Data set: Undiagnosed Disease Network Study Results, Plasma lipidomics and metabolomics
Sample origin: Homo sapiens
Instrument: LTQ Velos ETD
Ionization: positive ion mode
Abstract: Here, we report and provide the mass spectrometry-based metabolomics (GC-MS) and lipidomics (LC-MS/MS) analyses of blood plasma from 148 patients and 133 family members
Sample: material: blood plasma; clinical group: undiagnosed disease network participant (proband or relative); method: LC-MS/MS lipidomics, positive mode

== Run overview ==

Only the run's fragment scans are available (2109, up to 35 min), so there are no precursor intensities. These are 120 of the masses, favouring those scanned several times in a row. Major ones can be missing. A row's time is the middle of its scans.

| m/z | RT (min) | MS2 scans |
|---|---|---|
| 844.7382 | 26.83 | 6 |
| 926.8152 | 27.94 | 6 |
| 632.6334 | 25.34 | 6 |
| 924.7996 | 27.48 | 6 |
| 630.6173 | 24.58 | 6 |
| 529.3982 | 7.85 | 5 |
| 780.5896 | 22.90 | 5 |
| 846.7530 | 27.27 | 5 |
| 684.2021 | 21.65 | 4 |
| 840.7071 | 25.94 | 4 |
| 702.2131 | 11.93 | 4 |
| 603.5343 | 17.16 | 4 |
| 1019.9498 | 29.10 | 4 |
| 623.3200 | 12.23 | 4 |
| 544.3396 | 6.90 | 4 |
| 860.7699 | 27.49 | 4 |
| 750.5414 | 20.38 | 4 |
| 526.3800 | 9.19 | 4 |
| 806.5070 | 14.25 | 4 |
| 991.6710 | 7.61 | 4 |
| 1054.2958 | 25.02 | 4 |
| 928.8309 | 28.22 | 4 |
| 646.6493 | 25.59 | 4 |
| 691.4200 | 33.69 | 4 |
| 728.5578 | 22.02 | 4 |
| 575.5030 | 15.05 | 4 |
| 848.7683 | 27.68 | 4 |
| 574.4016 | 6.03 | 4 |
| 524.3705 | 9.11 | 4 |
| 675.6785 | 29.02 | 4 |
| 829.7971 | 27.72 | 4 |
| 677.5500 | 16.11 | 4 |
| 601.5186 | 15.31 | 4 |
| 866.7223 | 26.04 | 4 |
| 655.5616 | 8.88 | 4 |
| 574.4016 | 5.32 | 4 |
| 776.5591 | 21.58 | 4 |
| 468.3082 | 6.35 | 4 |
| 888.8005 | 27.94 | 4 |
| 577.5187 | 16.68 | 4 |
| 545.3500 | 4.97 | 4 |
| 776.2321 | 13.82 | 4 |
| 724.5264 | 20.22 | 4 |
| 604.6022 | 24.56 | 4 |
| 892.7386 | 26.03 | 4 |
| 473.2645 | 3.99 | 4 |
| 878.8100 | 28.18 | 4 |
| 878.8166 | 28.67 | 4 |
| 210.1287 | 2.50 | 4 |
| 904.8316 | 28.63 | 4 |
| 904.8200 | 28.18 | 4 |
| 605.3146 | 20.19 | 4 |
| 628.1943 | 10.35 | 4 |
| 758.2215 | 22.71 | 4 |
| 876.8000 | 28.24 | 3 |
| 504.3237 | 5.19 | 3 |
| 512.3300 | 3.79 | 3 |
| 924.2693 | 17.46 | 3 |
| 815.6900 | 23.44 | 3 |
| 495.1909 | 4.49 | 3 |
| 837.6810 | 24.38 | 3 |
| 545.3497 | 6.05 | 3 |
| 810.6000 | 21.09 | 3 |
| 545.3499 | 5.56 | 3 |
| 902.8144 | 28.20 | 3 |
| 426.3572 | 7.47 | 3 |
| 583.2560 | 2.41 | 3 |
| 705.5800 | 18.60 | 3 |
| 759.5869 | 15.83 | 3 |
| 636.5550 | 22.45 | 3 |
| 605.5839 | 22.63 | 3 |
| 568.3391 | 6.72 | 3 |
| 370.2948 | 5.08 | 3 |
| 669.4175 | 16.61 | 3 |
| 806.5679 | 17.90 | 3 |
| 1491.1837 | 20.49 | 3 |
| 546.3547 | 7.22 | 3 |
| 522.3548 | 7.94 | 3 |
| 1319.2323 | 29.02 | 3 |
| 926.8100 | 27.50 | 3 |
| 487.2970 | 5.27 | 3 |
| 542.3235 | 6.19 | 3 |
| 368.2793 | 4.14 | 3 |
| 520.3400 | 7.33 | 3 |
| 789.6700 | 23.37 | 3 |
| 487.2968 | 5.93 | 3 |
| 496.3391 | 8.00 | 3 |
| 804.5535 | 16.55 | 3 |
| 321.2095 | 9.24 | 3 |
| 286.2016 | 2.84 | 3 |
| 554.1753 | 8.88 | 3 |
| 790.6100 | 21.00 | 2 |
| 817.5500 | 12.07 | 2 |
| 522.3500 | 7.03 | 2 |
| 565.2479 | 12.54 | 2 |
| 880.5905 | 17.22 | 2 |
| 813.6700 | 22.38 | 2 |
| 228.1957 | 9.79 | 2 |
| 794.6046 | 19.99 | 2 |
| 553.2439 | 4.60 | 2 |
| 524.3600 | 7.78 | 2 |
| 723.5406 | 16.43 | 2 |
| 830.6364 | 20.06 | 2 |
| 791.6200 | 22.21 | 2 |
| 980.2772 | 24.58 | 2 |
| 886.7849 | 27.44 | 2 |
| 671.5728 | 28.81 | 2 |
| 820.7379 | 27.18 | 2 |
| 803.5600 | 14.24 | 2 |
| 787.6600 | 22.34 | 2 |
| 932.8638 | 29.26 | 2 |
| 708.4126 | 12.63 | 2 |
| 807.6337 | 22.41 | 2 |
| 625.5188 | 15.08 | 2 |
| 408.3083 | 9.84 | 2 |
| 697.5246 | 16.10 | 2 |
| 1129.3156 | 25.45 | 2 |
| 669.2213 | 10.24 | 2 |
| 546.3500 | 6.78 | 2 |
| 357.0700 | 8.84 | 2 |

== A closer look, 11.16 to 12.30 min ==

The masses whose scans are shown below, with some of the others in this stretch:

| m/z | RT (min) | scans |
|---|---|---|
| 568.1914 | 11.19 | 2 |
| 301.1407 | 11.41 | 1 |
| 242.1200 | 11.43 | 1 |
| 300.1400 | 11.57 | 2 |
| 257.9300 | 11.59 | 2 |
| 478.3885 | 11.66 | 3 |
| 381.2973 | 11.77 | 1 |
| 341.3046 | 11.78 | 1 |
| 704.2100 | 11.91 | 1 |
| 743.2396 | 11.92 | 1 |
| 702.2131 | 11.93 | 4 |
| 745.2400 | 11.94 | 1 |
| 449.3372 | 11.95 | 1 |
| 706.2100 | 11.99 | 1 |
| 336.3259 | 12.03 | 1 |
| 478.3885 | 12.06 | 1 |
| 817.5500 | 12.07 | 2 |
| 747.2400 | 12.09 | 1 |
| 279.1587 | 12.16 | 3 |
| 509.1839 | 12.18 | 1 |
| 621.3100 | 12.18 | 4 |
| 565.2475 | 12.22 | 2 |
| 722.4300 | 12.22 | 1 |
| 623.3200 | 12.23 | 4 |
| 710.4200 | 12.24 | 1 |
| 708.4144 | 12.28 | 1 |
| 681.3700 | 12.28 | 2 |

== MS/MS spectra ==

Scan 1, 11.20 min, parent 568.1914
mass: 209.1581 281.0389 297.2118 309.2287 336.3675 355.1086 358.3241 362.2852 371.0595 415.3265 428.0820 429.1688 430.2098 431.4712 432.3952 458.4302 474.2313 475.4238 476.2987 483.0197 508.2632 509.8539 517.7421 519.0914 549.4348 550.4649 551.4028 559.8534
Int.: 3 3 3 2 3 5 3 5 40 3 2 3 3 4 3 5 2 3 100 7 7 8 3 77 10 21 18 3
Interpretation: Reads as siloxane background ion. A better scan would help confirm this.

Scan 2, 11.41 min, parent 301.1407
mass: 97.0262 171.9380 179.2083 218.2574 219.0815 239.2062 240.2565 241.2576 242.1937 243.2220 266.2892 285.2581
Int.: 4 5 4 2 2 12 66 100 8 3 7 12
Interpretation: The ion is C16H22NaO4+. This ion alone may not settle the call. Some main peaks are unassigned, so the spectrum may be mixed.

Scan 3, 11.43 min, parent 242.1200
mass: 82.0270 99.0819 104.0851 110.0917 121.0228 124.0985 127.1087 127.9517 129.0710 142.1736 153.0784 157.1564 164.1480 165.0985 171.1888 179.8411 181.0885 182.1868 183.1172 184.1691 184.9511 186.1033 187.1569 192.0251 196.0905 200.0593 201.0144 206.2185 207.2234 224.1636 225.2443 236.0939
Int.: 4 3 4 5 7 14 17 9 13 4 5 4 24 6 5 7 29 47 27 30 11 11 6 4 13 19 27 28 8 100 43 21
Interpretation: Best ion formula, uncertain: C12H20NO2S+. A better scan would help confirm this. Some main peaks are unassigned, so the spectrum may be mixed.

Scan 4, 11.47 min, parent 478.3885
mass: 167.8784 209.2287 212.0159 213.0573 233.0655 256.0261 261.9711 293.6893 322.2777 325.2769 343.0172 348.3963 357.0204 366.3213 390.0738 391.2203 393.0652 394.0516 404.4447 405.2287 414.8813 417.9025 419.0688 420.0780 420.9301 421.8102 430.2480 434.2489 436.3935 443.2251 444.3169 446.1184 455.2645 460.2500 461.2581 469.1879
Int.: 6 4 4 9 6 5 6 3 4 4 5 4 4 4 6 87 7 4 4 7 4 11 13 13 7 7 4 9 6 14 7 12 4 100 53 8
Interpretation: Best ion formula, uncertain: C29H52NO4+. A better scan would help confirm this. Some main peaks are unassigned, so the spectrum may be mixed.

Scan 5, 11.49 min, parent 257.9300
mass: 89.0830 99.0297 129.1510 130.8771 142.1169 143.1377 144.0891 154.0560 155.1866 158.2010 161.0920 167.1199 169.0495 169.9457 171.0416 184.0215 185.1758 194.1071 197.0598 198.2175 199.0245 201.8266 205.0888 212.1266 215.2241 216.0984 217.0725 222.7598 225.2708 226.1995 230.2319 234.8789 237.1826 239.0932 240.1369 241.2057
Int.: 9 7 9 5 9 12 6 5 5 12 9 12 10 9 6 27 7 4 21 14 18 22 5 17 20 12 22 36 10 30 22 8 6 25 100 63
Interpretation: No annotation.

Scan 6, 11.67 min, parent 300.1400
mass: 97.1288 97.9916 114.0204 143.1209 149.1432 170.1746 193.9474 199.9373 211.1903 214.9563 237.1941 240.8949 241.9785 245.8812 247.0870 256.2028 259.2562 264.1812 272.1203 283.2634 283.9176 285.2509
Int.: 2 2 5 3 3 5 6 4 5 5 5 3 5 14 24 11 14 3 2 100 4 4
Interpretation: Best ion formula, uncertain: C10H18N7O4+. A better scan would help confirm this. Some main peaks are unassigned, so the spectrum may be mixed.

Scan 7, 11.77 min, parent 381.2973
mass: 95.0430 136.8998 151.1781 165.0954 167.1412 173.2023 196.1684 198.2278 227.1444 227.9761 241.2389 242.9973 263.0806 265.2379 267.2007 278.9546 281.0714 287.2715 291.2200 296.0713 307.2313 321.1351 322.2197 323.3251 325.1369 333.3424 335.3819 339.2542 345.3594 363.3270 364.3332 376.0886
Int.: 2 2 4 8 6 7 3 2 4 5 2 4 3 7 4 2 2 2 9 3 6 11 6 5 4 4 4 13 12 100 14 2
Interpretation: The ion is C21H42NaO4+. This ion alone may not settle the call. Some main peaks are unassigned, so the spectrum may be mixed.

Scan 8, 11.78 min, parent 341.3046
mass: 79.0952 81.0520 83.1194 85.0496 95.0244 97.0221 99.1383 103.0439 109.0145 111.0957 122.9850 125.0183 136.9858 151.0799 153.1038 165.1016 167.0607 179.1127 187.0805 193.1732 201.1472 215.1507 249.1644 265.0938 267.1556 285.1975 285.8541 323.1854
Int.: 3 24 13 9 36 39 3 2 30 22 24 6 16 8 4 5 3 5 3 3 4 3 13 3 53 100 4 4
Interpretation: The ion is C21H41O3+. A better scan would help confirm this. Some main peaks are unassigned, so the spectrum may be mixed.

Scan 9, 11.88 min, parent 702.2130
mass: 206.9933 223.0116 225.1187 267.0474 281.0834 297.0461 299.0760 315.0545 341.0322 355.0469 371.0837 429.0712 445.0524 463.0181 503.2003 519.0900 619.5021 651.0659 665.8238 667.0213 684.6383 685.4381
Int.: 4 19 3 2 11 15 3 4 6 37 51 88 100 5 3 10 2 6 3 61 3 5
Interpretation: Reads as siloxane background ion. A better scan would help confirm this.

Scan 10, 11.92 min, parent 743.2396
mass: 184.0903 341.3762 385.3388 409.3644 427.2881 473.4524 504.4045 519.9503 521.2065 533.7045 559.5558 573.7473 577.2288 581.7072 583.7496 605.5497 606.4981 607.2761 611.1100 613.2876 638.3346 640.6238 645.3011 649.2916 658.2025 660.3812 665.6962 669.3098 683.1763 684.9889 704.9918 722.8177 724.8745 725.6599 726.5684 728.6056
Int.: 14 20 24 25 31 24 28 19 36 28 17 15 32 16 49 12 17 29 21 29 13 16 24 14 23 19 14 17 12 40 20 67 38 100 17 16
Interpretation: Best ion formula, uncertain: C33H43O19+. A better scan would help confirm this. Some main peaks are unassigned, so the spectrum may be mixed.

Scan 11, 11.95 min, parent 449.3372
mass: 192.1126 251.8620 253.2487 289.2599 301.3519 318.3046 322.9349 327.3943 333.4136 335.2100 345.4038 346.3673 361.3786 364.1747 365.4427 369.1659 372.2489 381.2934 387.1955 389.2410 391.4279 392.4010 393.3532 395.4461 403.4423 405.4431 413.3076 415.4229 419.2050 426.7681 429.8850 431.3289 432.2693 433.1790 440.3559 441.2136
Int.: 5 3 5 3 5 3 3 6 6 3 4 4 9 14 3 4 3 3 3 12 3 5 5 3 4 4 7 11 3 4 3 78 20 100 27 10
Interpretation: Best ion formula, uncertain: C26H45N2O4+. A better scan would help confirm this. Some main peaks are unassigned, so the spectrum may be mixed.

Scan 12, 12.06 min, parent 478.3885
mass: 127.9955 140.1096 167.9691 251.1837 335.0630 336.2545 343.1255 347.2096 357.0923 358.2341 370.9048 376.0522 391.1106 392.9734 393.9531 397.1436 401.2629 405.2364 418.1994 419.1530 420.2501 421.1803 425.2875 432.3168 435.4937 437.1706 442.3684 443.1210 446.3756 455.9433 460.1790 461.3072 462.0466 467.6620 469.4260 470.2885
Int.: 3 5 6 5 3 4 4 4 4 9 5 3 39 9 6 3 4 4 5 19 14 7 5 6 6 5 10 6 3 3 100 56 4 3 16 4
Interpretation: Best ion formula, uncertain: C29H52NO4+. A better scan would help confirm this. Some main peaks are unassigned, so the spectrum may be mixed.

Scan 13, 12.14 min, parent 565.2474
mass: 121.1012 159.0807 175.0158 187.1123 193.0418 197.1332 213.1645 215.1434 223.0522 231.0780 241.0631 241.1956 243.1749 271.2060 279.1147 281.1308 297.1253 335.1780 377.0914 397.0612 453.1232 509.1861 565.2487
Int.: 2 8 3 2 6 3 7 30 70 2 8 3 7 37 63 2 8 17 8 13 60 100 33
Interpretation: Best ion formula, uncertain: C29H43O7P2+.
Annotated peaks:
159.0807 C11H11O+
213.1645 C16H21+
215.1434 C15H19O+
223.0522 C11H12O3P+
241.0631 C11H14O4P+
243.1749 C17H23O+
271.2060 C19H27O+
279.1147 C15H20O3P+
297.1253 C15H22O4P+
335.1780 C19H28O3P+
377.0914 C15H23O7P2+
397.0612 C17H19O7P2+
453.1232 C21H27O7P2+
509.1861 C25H35O7P2+ loss of C4H8
565.2487 C29H43O7P2+ (precursor)

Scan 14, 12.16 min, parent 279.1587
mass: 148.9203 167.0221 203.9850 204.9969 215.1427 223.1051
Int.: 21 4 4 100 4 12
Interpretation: Best ion formula, uncertain: C16H23O4+. Some main peaks are unassigned, so the spectrum may be mixed.

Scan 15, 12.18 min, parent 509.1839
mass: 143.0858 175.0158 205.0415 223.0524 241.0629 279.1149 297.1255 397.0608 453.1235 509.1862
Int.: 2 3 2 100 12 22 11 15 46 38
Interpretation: Reads as metal adduct ion.

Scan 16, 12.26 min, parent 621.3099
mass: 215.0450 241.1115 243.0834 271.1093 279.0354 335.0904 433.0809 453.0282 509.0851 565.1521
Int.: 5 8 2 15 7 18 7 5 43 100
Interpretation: The ion is C33H51O7P2+. A better scan would help confirm this. Some main peaks are unassigned, so the spectrum may be mixed.

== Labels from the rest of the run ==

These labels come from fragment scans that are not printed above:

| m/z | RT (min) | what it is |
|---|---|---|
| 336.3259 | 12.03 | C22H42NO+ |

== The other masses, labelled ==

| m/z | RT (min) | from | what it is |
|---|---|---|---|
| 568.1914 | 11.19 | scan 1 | probably a siloxane background ion |
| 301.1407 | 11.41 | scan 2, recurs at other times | probably C16H22NaO4+ (the spectrum may be mixed) (perhaps background, or a peak's tail) |
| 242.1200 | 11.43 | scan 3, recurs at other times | tentatively C12H20NO2S+ (the spectrum may be mixed) (perhaps background, or a peak's tail) |
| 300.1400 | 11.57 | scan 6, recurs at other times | tentatively C10H18N7O4+ (the spectrum may be mixed) (perhaps background, or a peak's tail) |
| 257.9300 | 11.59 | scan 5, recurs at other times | unlabelled (perhaps background, or a peak's tail) |
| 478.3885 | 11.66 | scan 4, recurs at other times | tentatively C29H52NO4+ (the spectrum may be mixed) (perhaps background, or a peak's tail) |
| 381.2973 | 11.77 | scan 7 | probably C21H42NaO4+ (the spectrum may be mixed) |
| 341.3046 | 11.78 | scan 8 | probably C21H41O3+ (the spectrum may be mixed) |
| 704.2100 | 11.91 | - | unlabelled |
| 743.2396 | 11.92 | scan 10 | tentatively C33H43O19+ (the spectrum may be mixed) |
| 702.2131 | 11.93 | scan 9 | probably a siloxane background ion |
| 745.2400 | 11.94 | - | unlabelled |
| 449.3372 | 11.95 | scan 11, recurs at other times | tentatively C26H45N2O4+ (the spectrum may be mixed) (perhaps background, or a peak's tail) |
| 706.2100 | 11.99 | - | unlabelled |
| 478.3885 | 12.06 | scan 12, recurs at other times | tentatively C29H52NO4+ (the spectrum may be mixed) (perhaps background, or a peak's tail) |
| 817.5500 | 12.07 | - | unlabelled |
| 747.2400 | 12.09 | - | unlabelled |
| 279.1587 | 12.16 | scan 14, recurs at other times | tentatively C16H23O4+ (the spectrum may be mixed) (perhaps background, or a peak's tail) |
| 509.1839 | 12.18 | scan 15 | probably a metal adduct ion |
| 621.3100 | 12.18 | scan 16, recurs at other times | probably C33H51O7P2+ (the spectrum may be mixed) (perhaps background, or a peak's tail) |
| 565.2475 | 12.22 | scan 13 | tentatively C29H43O7P2+ |
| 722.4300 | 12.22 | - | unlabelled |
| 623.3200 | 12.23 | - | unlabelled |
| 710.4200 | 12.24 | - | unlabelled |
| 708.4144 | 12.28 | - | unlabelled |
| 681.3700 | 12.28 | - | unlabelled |